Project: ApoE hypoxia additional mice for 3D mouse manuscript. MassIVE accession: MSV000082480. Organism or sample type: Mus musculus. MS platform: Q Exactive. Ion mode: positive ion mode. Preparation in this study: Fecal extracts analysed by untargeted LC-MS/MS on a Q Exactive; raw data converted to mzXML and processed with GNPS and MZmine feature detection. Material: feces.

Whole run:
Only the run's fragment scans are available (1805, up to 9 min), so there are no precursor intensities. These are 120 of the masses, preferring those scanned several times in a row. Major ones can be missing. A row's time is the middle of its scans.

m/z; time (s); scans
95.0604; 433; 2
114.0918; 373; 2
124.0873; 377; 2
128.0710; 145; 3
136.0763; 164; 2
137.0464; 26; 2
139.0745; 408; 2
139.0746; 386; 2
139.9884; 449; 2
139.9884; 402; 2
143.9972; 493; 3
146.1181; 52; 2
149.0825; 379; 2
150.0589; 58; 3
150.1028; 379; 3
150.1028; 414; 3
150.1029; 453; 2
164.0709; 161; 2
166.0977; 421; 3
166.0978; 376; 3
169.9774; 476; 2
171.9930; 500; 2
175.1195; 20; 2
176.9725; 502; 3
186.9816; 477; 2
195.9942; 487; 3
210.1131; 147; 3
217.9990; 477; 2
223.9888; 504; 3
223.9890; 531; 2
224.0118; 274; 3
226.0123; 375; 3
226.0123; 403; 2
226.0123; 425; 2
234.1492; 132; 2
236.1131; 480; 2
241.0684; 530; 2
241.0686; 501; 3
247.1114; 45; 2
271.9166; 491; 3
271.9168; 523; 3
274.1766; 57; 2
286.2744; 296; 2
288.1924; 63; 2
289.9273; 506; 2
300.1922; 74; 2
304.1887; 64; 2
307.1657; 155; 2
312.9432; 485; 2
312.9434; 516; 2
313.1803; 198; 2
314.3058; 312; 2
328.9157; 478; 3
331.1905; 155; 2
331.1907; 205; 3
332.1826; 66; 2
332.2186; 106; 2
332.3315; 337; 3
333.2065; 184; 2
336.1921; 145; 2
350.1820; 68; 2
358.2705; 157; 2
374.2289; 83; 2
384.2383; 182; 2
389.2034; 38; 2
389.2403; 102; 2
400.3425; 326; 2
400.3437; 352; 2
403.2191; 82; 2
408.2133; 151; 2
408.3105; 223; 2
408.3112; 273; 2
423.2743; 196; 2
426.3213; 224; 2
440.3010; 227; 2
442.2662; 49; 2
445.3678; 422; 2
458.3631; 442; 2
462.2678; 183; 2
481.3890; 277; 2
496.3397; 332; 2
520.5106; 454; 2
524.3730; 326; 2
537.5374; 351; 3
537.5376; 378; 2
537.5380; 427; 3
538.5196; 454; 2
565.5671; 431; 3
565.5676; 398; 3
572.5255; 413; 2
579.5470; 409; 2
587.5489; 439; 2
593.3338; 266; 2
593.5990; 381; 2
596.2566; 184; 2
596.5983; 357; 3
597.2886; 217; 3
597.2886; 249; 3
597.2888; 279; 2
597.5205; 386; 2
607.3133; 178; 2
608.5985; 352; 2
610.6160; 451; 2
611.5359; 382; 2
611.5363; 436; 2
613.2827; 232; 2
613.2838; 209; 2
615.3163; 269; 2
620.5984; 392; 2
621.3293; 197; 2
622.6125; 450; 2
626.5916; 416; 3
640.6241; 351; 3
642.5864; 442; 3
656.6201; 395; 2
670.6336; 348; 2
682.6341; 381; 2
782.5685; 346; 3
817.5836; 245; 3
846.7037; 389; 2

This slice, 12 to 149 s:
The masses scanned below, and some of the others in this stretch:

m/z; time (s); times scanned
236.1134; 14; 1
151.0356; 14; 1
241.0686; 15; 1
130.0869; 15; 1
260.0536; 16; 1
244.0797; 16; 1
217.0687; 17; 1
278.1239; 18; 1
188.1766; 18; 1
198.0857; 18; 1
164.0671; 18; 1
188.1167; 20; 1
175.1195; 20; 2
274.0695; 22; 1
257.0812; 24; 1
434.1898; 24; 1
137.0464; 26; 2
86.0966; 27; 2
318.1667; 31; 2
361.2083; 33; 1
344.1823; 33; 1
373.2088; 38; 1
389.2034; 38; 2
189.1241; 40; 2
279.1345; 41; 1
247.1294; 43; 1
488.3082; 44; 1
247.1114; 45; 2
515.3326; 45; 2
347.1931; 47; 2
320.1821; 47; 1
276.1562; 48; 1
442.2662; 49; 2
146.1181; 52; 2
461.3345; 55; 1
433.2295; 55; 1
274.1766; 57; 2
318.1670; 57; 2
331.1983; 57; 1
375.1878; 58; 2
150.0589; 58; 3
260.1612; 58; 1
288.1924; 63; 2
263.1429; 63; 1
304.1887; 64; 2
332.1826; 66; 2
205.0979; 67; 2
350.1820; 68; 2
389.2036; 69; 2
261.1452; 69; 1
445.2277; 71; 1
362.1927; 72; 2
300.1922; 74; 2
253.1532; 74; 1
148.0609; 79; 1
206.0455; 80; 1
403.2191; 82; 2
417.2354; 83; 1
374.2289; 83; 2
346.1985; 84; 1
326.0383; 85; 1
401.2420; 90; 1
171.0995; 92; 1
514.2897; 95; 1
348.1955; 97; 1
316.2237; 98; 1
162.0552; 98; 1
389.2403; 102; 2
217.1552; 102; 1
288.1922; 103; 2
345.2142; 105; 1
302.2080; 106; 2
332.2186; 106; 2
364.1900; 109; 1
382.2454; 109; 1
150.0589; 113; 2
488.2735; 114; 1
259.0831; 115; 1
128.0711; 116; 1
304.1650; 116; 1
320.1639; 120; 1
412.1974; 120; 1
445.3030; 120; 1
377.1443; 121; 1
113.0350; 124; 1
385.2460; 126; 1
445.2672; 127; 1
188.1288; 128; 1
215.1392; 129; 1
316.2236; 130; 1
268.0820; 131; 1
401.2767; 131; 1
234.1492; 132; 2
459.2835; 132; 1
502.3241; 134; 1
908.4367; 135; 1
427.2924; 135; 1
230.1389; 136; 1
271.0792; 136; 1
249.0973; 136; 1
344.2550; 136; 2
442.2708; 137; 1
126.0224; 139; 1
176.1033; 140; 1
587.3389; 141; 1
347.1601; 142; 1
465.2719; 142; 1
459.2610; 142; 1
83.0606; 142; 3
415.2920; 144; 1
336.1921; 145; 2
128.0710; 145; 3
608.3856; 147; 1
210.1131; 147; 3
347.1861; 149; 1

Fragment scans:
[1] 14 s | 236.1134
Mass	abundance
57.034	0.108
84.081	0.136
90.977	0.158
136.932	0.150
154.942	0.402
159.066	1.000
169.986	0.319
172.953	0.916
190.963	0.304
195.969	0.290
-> [M+NH4]+ of C9H14O6; best candidate, uncertain: triacetin, CC(=O)OCC(COC(C)=O)OC(C)=O. Some main peaks are unassigned, so the spectrum may be mixed.

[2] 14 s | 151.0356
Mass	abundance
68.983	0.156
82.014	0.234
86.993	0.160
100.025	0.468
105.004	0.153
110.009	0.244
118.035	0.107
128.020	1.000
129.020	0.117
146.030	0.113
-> Likely magnesium adduct ion: MgC5H7N2O2+. Confidence 0.79.

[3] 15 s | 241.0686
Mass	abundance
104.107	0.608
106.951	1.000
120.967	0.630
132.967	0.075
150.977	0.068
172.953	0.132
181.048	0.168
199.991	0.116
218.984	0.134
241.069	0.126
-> Elutes with scan 1, and the two masses fit one molecule, C9H14O6, as [M+NH4]+ there and [M+Na]+ here. The ion is then C9H14NaO6+.

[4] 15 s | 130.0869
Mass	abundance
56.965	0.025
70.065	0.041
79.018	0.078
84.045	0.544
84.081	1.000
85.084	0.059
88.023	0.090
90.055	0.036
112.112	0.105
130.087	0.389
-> [M+H]+ of C6H11NO2; best candidate, uncertain: Pipecolic acid, O=C(O)C1CCCCN1. Confidence 0.68. Class: Carboxylic acids and derivatives.
Peaks: 70.065 C4H8N+ (loss of C2H4O2) | 84.045 C4H6NO+ (loss of C2H6O) | 84.081 C5H10N+ (loss of CH2O2) | 130.087 C6H12NO2+ (precursor)
Ranked candidates for C6H11NO2 [M+H]+: Pipecolic acid, O=C(O)C1CCCCN1 0.68 | none of these 0.32

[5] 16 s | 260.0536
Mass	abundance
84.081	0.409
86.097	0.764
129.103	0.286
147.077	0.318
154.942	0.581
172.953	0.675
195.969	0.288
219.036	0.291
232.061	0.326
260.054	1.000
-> Unassigned.

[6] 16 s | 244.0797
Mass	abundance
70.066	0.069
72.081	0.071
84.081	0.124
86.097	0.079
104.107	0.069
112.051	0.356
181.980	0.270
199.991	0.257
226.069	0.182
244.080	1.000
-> Likely formula C8H15NO6 ([M+Na]+, ion C8H15NNaO6+).

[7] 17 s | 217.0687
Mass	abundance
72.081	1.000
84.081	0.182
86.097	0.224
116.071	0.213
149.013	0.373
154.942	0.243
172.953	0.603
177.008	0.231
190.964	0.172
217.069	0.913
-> Unassigned.

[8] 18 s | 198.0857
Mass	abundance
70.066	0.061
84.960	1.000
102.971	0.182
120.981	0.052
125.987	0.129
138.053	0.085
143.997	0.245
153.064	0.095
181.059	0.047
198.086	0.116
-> Best ion formula, uncertain: C6H13N3NaO3+. Some main peaks are unassigned, so the spectrum may be mixed.

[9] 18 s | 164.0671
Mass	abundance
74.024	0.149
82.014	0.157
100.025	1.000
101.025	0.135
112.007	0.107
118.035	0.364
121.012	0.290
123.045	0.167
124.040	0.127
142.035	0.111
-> Likely magnesium adduct ion: MgC6H10N3O+. This scan alone may not settle the call. Confidence 0.85.

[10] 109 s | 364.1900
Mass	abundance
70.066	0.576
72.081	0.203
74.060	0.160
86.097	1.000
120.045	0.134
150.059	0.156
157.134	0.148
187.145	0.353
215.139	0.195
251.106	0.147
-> Best ion formula, uncertain: C15H30N3O5S+. Confidence 0.60.
Peaks: 70.066 C4H8N+ | 72.081 C4H10N+ | 74.060 C3H8NO+ | 86.097 C5H12N+ | 120.045 C7H6NO+ | 150.059 C5H12NO2S+ | 157.134 C8H17N2O+ | 187.145 C9H19N2O2+ | 215.139 C10H19N2O3+ | 251.106 C9H19N2O4S+
Ranked candidates for C15H29N3O5S [M+H]+: Ile-Thr-Met, CCC(C)C(N)C(=O)NC(C(=O)NC(CCSC)C(=O)O)C(C)O 0.25 | Leu-Thr-Met, CSCCC(NC(=O)C(NC(=O)C(N)CC(C)C)C(C)O)C(=O)O 0.05 | none of these 0.70

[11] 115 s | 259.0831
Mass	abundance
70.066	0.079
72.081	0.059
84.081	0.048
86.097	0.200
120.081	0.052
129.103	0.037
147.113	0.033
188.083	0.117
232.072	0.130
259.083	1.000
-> Likely formula C12H10N4O3 ([M+H]+, ion C12H11N4O3+).

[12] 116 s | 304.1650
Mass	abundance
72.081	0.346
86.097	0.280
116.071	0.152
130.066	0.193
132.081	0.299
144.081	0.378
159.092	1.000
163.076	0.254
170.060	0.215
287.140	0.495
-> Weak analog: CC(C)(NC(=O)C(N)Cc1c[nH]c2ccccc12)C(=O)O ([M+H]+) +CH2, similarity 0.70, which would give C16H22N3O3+. Formula candidates: C16H22N3O3+ 0.84. Top candidate: [M+H]+ of C16H21N3O3. If C16H22N3O3+: fragment formulas: 287.140 C16H19N2O3+, 170.060 C11H8NO+, 163.076 C10H11O2+, 159.092 C10H11N2+, 144.081 C10H10N+, 132.081 C9H10N+, 130.066 C9H8N+, 116.071 C5H10NO2+, 86.097 C5H12N+, 72.081 C4H10N+. Losses from the precursor: NH3 to 287.140.

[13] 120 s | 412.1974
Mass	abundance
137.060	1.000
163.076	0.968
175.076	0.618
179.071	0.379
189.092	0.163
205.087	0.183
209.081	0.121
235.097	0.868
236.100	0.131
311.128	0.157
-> Likely formula C20H26O8 ([M+NH4]+, ion C20H30NO8+). Confidence 0.95.
Peaks: 137.060 C8H9O2+ | 163.076 C10H11O2+ | 175.076 C11H11O2+ | 179.071 C10H11O3+ | 189.092 C12H13O2+ | 205.087 C12H13O3+ | 209.081 C11H13O4+ | 235.097 C13H15O4+ | 311.128 C19H19O4+

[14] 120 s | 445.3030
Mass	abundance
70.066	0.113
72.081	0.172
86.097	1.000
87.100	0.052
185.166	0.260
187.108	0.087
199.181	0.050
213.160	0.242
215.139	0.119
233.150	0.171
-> Likely formula C21H40N4O6 ([M+H]+, ion C21H41N4O6+). Confidence 0.99.
Peaks: 70.066 C4H8N+ | 72.081 C4H10N+ | 86.097 C5H12N+ | 185.166 C10H21N2O+ | 187.108 C8H15N2O3+ | 199.181 C11H23N2O+ | 213.160 C11H21N2O2+ | 215.139 C10H19N2O3+ | 233.150 C10H21N2O4+

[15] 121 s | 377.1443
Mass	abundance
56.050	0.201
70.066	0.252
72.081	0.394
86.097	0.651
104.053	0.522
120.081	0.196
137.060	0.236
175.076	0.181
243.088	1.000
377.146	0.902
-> [M+H]+ of C17H20N4O6, probably Riboflavin, Cc1cc2nc3c(=O)[nH]c(=O)nc-3n(CC(O)C(O)C(O)CO)c2cc1C. Confidence 0.75. Class: Pteridines and derivatives.
Peaks: 56.050 C3H6N+ | 70.066 C4H8N+ | 72.081 C4H10N+ | 86.097 C5H12N+ | 120.081 C8H10N+ | 137.060 C8H9O2+ | 175.076 C11H11O2+ | 377.146 C17H21N4O6+ (precursor)
Ranked candidates for C17H20N4O6 [M+H]+: Riboflavin, Cc1cc2nc3c(=O)[nH]c(=O)nc-3n(CC(O)C(O)C(O)CO)c2cc1C 0.75 | Cc1cc2nc3[nH]c(=O)n(CC(O)C(O)C(O)CO)c(=O)c3nc2cc1C 0.04 | none of these 0.21

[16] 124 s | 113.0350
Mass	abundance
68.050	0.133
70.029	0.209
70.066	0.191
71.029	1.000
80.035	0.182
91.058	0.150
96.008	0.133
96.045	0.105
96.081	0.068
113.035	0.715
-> Likely formula C4H4N2O2 ([M+H]+, ion C4H5N2O2+). Some main peaks are unassigned, so the spectrum may be mixed.

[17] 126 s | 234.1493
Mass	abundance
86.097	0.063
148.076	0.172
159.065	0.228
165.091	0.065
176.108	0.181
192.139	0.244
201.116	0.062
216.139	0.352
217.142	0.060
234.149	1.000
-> The ion is C14H20NO2+. Confidence 0.97.
Peaks: 86.097 C5H12N+ | 148.076 C9H10NO+ (loss of C5H10O) | 165.091 C10H13O2+ (loss of C4H7N) | 176.108 C11H14NO+ (loss of C3H6O) | 192.139 C12H18NO+ (loss of C2H2O) | 201.116 C13H15NO+• | 216.139 C14H18NO+ (loss of H2O) | 234.149 C14H20NO2+ (precursor)

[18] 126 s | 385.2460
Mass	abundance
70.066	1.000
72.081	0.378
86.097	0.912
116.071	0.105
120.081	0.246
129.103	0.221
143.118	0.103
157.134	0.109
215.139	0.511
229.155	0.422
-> Likely formula C18H32N4O5 ([M+H]+, ion C18H33N4O5+). Confidence 0.98. Class: Polypeptides.
Peaks: 70.066 C4H8N+ | 72.081 C4H10N+ | 86.097 C5H12N+ | 116.071 C5H10NO2+ | 120.081 C8H10N+ | 129.103 C6H13N2O+ | 143.118 C7H15N2O+ | 157.134 C8H17N2O+ | 215.139 C10H19N2O3+ | 229.155 C11H21N2O3+

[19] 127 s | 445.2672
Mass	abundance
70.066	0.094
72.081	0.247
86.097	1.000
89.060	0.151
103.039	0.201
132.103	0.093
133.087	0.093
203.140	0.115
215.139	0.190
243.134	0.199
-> Likely formula C20H36N4O7 ([M+H]+, ion C20H37N4O7+). Confidence 0.90.
Peaks: 70.066 C4H8N+ | 72.081 C4H10N+ | 86.097 C5H12N+ | 89.060 C4H9O2+ | 103.039 C4H7O3+ | 132.103 C6H14NO2+ | 133.087 C6H13O3+ | 203.140 C9H19N2O3+ | 215.139 C10H19N2O3+ | 243.134 C11H19N2O4+

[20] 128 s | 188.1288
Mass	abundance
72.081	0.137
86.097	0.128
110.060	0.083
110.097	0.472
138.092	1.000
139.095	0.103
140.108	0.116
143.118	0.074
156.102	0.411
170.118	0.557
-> Likely formula C9H17NO3 ([M+H]+, ion C9H18NO3+). Confidence 0.93.
Peaks: 72.081 C4H10N+ | 86.097 C5H12N+ | 110.060 C6H8NO+ | 110.097 C7H12N+ (loss of C2H6O3) | 138.092 C8H12NO+ | 140.108 C8H14NO+ (loss of CH4O2) | 156.102 C8H14NO2+ (loss of CH4O) | 170.118 C9H16NO2+ (loss of H2O)

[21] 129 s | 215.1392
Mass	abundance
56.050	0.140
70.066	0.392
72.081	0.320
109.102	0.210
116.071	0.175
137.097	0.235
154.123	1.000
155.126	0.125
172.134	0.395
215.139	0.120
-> The ion is C10H19N2O3+. This scan alone may not settle the call. Confidence 0.98.
Peaks: 56.050 C3H6N+ | 70.066 C4H8N+ | 72.081 C4H10N+ | 109.102 C8H13+ | 116.071 C5H10NO2+ (loss of C5H9NO) | 137.097 C9H13O+ (loss of CH6N2O2) | 154.123 C9H16NO+ (loss of CH3NO2) | 172.134 C9H18NO2+ (loss of HNCO) | 215.139 C10H19N2O3+ (precursor)

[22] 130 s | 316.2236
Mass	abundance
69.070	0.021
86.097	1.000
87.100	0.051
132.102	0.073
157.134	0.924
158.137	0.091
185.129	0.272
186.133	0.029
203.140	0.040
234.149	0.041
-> Likely formula C15H29N3O4 ([M+H]+, ion C15H30N3O4+). Confidence 1.00.
Peaks: 86.097 C5H12N+ | 132.102 C6H14NO2+ | 157.134 C8H17N2O+ | 185.129 C9H17N2O2+ | 234.149 C14H20NO2+
Ranked candidates for C15H29N3O4 [M+H]+: Ala-Ile-Ile, CCC(C)C(NC(=O)C(NC(=O)C(C)N)C(C)CC)C(=O)O 0.08 | Ala-Ile-Leu, CCC(C)C(NC(=O)C(C)N)C(=O)NC(CC(C)C)C(=O)O 0.06 | Ala-Leu-Ile, CCC(C)C(NC(=O)C(CC(C)C)NC(=O)C(C)N)C(=O)O 0.05 | Ala-Leu-Leu, CC(C)CC(NC(=O)C(CC(C)C)NC(=O)C(C)N)C(=O)O 0.03 | none of these 0.78

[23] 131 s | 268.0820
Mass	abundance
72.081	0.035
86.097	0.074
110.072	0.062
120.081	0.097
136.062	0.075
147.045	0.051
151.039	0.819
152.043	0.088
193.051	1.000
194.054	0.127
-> Formula candidates: C12H14NO6+ 0.69. If C12H14NO6+: fragment formulas: 193.051 C10H9O4+, 151.039 C8H7O3+, 147.045 C9H7O2+, 120.081 C8H10N+. Losses from the precursor: C2H5NO2 to 193.051.

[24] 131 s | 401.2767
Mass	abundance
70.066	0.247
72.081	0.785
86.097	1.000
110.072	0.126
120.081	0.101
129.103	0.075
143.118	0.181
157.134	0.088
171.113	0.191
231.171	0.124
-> Likely formula C19H36N4O5 ([M+H]+, ion C19H37N4O5+). Confidence 0.97. Class: Polypeptides.
Peaks: 70.066 C4H8N+ | 72.081 C4H10N+ | 86.097 C5H12N+ | 110.072 C5H8N3+ | 120.081 C8H10N+ | 129.103 C6H13N2O+ | 143.118 C7H15N2O+ | 157.134 C8H17N2O+ | 171.113 C8H15N2O2+ | 231.171 C11H23N2O3+

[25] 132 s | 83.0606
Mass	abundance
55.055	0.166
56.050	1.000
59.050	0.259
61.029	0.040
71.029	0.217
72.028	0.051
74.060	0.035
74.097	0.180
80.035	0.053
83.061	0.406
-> Likely formula C4H6N2 ([M+H]+, ion C4H7N2+). Confidence 0.96.
Peaks: 56.050 C3H6N+ (loss of HCN) | 83.061 C4H7N2+ (precursor)
Ranked candidates for C4H6N2 [M+H]+: Fomepizole, Cc1cn[nH]c1 0.31 | 4-methylimidazole, Cc1cnc[nH]1 0.06 | none of these 0.63

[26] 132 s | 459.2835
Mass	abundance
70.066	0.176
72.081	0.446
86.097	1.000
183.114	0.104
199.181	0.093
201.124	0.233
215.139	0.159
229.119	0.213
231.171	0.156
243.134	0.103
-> Best ion formula, uncertain: C21H39N4O7+. Confidence 0.70.
Peaks: 70.066 C4H8N+ | 72.081 C4H10N+ | 86.097 C5H12N+ | 183.114 C9H15N2O2+ | 199.181 C11H23N2O+ | 201.124 C9H17N2O3+ | 215.139 C10H19N2O3+ | 229.119 C10H17N2O4+ | 231.171 C11H23N2O3+ | 243.134 C11H19N2O4+

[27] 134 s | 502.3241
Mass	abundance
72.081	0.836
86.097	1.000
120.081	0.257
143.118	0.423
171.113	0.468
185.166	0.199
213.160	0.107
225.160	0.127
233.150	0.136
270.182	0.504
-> Likely formula C23H43N5O7 ([M+H]+, ion C23H44N5O7+). Confidence 0.99. Class: Carboxylic acids and derivatives.
Peaks: 72.081 C4H10N+ | 86.097 C5H12N+ | 120.081 C8H10N+ | 143.118 C7H15N2O+ | 171.113 C8H15N2O2+ | 185.166 C10H21N2O+ | 213.160 C11H21N2O2+ | 225.160 C12H21N2O2+ | 233.150 C10H21N2O4+ | 270.182 C13H24N3O3+

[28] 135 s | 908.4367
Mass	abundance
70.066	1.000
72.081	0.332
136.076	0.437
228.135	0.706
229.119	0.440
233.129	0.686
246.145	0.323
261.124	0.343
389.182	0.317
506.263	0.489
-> Best ion formula, uncertain: C40H62N9O15+. Confidence 0.57.
Peaks: 70.066 C4H8N+ | 72.081 C4H10N+ | 136.076 C8H10NO+ | 228.135 C10H18N3O3+ | 229.119 C10H17N2O4+ | 233.129 C13H17N2O2+ | 246.145 C10H20N3O4+ | 261.124 C14H17N2O3+

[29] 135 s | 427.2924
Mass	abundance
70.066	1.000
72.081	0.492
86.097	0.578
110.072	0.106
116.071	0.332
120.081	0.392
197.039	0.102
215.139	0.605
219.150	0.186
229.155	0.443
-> Likely formula C21H38N4O5 ([M+H]+, ion C21H39N4O5+). Confidence 0.98. Class: Polypeptides.
Peaks: 70.066 C4H8N+ | 72.081 C4H10N+ | 86.097 C5H12N+ | 110.072 C5H8N3+ | 116.071 C5H10NO2+ | 120.081 C8H10N+ | 215.139 C10H19N2O3+ | 219.150 C13H19N2O+ | 229.155 C11H21N2O3+

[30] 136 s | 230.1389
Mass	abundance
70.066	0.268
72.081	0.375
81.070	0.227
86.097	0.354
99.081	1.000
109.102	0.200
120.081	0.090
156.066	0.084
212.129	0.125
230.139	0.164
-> Likely formula C11H19NO4 ([M+H]+, ion C11H20NO4+). Confidence 0.87. Class: Carboxylic acids and derivatives.
Peaks: 70.066 C4H8N+ | 72.081 C4H10N+ | 81.070 C6H9+ | 86.097 C5H12N+ | 99.081 C6H11O+ | 109.102 C8H13+ | 120.081 C8H10N+ | 156.066 C7H10NO3+ (loss of C4H10O) | 212.129 C11H18NO3+ (loss of H2O) | 230.139 C11H20NO4+ (precursor)

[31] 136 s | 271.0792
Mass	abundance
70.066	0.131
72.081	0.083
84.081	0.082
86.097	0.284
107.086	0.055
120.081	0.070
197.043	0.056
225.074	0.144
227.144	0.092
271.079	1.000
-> Losses from the precursor: CH2O2 to 225.074. Small ions: 120.081 C8H10N+, 107.086 C8H11+, 84.081 C5H10N+, 70.066 C4H8N+.

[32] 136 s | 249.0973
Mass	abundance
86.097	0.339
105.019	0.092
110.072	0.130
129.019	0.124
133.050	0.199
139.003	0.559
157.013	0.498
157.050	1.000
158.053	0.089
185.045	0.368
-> Small ions: 129.019 C5H5O4+, 110.072 C5H8N3+, 105.019 C3H5O4+, 86.097 C5H12N+.

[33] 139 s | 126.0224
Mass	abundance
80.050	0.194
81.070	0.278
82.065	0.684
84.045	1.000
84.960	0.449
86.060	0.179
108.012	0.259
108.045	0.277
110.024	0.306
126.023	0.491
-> The ion is C2H8NO3S+. Some main peaks are unassigned, so the spectrum may be mixed.

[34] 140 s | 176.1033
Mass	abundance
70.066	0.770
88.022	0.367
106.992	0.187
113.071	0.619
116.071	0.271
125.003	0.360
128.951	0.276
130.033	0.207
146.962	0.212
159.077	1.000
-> Likely formula C6H13N3O3 ([M+H]+, ion C6H14N3O3+). Confidence 0.90.
Peaks: 70.066 C4H8N+ | 113.071 C5H9N2O+ (loss of CH5NO2) | 116.071 C5H10NO2+ (loss of CH4N2O) | 159.077 C6H11N2O3+ (loss of NH3)
Ranked candidates for C6H13N3O3 [M+H]+: Citrulline, NC(=O)NCCCC(N)C(=O)O 0.38 | 5-Guanidino-2-hydroxypentanoic acid, N=C(N)NCCCC(O)C(=O)O 0.05 | (4,5-diamino-5-oxopentyl)carbamic acid, NC(=O)C(N)CCCNC(=O)O 0.03 | none of these 0.54

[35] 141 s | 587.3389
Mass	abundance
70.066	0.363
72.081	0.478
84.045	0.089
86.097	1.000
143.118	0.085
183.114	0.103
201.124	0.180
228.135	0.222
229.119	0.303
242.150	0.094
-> Best ion formula, uncertain: C26H47N6O9+. Confidence 0.61.
Peaks: 70.066 C4H8N+ | 72.081 C4H10N+ | 84.045 C4H6NO+ | 86.097 C5H12N+ | 143.118 C7H15N2O+ | 183.114 C9H15N2O2+ | 201.124 C9H17N2O3+ | 228.135 C10H18N3O3+ | 229.119 C10H17N2O4+ | 242.150 C11H20N3O3+

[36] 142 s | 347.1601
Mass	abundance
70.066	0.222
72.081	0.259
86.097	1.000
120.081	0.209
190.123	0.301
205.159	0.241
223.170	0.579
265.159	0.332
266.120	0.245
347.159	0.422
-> Small ions: 120.081 C8H10N+, 86.097 C5H12N+, 72.081 C4H10N+, 70.066 C4H8N+.

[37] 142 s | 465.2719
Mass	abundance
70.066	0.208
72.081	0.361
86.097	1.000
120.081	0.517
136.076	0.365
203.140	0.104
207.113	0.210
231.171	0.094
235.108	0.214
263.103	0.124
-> Likely formula C23H36N4O6 ([M+H]+, ion C23H37N4O6+). Confidence 0.94.
Peaks: 70.066 C4H8N+ | 72.081 C4H10N+ | 86.097 C5H12N+ | 120.081 C8H10N+ | 136.076 C8H10NO+ | 203.140 C9H19N2O3+ | 207.113 C11H15N2O2+ | 231.171 C11H23N2O3+ | 235.108 C12H15N2O3+ | 263.103 C13H15N2O4+

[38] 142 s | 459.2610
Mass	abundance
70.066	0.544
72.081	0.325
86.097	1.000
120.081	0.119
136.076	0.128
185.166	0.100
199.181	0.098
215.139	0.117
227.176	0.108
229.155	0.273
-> Best ion formula, uncertain: C24H35N4O5+. The call may need more than this one scan. Confidence 0.76.
Peaks: 70.066 C4H8N+ | 72.081 C4H10N+ | 86.097 C5H12N+ | 120.081 C8H10N+ | 136.076 C8H10NO+ | 185.166 C10H21N2O+ | 199.181 C11H23N2O+ | 215.139 C10H19N2O3+ | 227.176 C12H23N2O2+ | 229.155 C11H21N2O3+
Ranked candidates for C24H34N4O5 [M+H]+: CC(C)C(N)C(=O)N1CCCC1C(=O)N1CCCC1C(=O)NC(Cc1ccccc1)C(=O)O (in silico) 0.16 | none of these 0.84

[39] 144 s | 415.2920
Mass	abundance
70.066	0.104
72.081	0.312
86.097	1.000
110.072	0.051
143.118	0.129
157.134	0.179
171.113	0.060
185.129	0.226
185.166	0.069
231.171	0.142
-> Likely formula C20H38N4O5 ([M+H]+, ion C20H39N4O5+). Confidence 0.95. Class: Polypeptides.
Peaks: 70.066 C4H8N+ | 72.081 C4H10N+ | 86.097 C5H12N+ | 110.072 C5H8N3+ | 143.118 C7H15N2O+ | 157.134 C8H17N2O+ | 171.113 C8H15N2O2+ | 185.129 C9H17N2O2+ | 185.166 C10H21N2O+ | 231.171 C11H23N2O3+
Ranked candidates for C20H38N4O5 [M+H]+: CCC(C)C(NC(=O)C(NC(=O)C(NC(=O)C(C)N)C(C)CC)C(C)C)C(=O)O (in silico) 0.07 | CCC(C)C(NC(=O)C(C)N)C(=O)NC(C(=O)NC(CC(C)C)C(=O)O)C(C)C (in silico) 0.03 | none of these 0.90

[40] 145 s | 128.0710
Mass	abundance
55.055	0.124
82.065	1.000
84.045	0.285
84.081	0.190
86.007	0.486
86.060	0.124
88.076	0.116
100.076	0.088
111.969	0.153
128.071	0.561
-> The ion is C6H10NO2+. Confidence 1.00. Class: Carboxylic acids and derivatives.
Peaks: 55.055 C4H7+ (loss of C2H3NO2) | 82.065 C5H8N+ (loss of CH2O2) | 84.045 C4H6NO+ (loss of C2H4O) | 84.081 C5H10N+ (loss of CO2) | 86.060 C4H8NO+ (loss of C2H2O) | 100.076 C5H10NO+ (loss of CO) | 128.071 C6H10NO2+ (precursor)
Ranked candidates for C6H11NO3 [M+H-H2O]+: Allysine, NC(CCCC=O)C(=O)O 0.07 | 5-oxo-norleucine, CC(=O)CCC(N)C(=O)O 0.04 | 4-amino-5-oxohexanoic acid, CC(=O)C(N)CCC(=O)O 0.04 | none of these 0.85

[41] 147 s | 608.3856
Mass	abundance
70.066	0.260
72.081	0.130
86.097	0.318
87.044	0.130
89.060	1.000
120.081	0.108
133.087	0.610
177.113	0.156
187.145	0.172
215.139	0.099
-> Best ion formula, uncertain: C26H58NO14+. Confidence 0.78.
Peaks: 87.044 C4H7O2+ | 89.060 C4H9O2+ | 133.087 C6H13O3+ | 177.113 C8H17O4+

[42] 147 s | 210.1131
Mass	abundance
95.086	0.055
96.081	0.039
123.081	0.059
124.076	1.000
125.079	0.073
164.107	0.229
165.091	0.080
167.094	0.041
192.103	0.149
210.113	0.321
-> Likely formula C11H15NO3 ([M+H]+, ion C11H16NO3+). Confidence 0.77.
Peaks: 95.086 C7H11+ | 123.081 C8H11O+ (loss of C3H5NO2) | 124.076 C7H10NO+ (loss of C4H6O2) | 164.107 C10H14NO+ (loss of CH2O2) | 165.091 C10H13O2+ (loss of CH3NO) | 192.103 C11H14NO2+ (loss of H2O) | 210.113 C11H16NO3+ (precursor)

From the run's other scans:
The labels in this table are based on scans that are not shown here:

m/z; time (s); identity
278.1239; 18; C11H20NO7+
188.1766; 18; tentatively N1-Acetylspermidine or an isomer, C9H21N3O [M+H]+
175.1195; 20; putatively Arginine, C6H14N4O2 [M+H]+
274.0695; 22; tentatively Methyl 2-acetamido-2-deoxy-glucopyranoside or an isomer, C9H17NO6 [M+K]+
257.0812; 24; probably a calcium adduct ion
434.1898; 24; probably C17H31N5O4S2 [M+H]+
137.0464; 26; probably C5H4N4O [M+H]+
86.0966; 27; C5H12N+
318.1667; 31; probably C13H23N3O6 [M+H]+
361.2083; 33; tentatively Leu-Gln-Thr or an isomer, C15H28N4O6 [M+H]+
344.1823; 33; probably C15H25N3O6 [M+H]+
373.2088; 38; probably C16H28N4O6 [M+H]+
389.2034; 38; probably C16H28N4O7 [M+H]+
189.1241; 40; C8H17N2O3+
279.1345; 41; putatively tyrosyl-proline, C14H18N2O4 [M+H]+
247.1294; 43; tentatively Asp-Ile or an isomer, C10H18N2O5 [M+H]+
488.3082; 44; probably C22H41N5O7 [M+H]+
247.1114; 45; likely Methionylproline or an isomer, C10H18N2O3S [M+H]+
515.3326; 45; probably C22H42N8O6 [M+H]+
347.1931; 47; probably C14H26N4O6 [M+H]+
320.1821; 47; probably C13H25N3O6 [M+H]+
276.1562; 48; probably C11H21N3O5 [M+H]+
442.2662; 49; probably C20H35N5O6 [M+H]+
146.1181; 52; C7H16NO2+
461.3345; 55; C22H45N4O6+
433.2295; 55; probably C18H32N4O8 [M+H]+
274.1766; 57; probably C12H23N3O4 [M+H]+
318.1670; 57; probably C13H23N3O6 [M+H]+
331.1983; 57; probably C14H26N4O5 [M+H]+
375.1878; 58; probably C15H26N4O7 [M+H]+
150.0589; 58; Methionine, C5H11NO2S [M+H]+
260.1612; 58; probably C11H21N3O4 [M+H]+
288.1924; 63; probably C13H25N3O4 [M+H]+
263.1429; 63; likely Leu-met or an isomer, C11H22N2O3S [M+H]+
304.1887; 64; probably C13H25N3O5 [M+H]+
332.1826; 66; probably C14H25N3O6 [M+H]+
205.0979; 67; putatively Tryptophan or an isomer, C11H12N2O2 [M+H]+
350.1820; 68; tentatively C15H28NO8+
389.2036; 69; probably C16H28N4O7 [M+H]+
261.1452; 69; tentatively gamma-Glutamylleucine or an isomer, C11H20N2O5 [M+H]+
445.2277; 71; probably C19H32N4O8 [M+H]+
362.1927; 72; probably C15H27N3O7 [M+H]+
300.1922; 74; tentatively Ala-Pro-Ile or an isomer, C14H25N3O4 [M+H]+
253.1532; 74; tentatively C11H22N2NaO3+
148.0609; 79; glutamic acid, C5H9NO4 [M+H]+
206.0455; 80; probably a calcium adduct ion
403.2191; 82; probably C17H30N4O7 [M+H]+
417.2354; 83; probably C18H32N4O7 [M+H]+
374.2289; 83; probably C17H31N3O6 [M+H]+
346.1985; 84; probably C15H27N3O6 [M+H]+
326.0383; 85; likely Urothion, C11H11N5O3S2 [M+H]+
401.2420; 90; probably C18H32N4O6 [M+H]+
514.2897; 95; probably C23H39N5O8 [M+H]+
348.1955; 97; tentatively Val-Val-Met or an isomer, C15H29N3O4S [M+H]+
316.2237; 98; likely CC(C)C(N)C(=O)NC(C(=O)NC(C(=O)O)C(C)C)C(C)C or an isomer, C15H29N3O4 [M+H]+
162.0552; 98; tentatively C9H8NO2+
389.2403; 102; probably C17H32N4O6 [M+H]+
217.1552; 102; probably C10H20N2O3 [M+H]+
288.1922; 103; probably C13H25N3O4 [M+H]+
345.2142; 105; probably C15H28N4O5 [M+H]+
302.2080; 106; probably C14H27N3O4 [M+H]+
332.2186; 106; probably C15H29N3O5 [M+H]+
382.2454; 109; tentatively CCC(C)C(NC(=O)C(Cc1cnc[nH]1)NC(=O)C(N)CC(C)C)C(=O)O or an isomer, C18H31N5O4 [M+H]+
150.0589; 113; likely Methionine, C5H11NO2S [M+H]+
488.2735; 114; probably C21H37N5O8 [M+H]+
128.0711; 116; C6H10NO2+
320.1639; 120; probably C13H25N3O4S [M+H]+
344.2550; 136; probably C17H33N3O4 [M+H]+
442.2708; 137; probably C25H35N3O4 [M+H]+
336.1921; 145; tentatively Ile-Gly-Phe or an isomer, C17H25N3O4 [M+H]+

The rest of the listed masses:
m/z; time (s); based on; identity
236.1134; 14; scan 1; tentatively triacetin, C9H14O6 [M+NH4]+ (the spectrum may be mixed)
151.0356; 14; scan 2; probably a magnesium adduct ion
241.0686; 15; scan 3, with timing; probably [M+Na]+ of the molecule that gives 236.1134 (tentatively triacetin)
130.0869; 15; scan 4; tentatively Pipecolic acid, C6H11NO2 [M+H]+
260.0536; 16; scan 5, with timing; probably [M+K]+ of the molecule that gives 244.0797 (C8H15NO6)
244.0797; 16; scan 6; probably C8H15NO6 [M+Na]+
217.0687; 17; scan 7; unassigned
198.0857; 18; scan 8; tentatively C6H13N3NaO3+ (the spectrum may be mixed)
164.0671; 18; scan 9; probably a magnesium adduct ion
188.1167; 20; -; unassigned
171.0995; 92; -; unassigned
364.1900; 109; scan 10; tentatively C15H30N3O5S+
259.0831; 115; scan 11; probably C12H10N4O3 [M+H]+
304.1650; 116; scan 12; unassigned
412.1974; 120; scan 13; probably C20H26O8 [M+NH4]+
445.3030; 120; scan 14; probably C21H40N4O6 [M+H]+
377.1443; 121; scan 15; likely Riboflavin, C17H20N4O6 [M+H]+
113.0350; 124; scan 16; probably C4H4N2O2 [M+H]+ (the spectrum may be mixed)
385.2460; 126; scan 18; probably C18H32N4O5 [M+H]+
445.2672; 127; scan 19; probably C20H36N4O7 [M+H]+
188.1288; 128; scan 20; probably C9H17NO3 [M+H]+
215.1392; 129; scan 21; probably C10H19N2O3+
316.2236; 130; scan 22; probably C15H29N3O4 [M+H]+
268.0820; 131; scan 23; unassigned
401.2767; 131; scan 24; probably C19H36N4O5 [M+H]+
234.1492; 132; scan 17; C14H20NO2+
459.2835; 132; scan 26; tentatively C21H39N4O7+
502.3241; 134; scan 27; probably C23H43N5O7 [M+H]+
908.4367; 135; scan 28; tentatively C40H62N9O15+
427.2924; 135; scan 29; probably C21H38N4O5 [M+H]+
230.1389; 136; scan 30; probably C11H19NO4 [M+H]+
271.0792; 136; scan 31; unassigned
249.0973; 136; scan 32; unassigned
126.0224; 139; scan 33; probably C2H8NO3S+ (the spectrum may be mixed)
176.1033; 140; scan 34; probably C6H13N3O3 [M+H]+
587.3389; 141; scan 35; tentatively C26H47N6O9+
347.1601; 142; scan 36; unassigned
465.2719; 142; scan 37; probably C23H36N4O6 [M+H]+
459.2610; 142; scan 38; tentatively C24H35N4O5+
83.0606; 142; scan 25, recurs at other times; probably C4H6N2 [M+H]+ (perhaps background, or a peak's tail)
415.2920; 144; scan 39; probably C20H38N4O5 [M+H]+
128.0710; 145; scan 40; C6H10NO2+
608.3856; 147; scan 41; tentatively C26H58NO14+
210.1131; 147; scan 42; probably C11H15NO3 [M+H]+
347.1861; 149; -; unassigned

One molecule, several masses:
- At 14 s, 2 masses probably come from one molecule, tentatively triacetin (C9H14O6): 236.1134 [M+NH4]+ and 241.0686 [M+Na]+.
- At 16 s, 2 masses probably come from one molecule, C8H15NO6: 244.0797 [M+Na]+ and 260.0536 [M+K]+.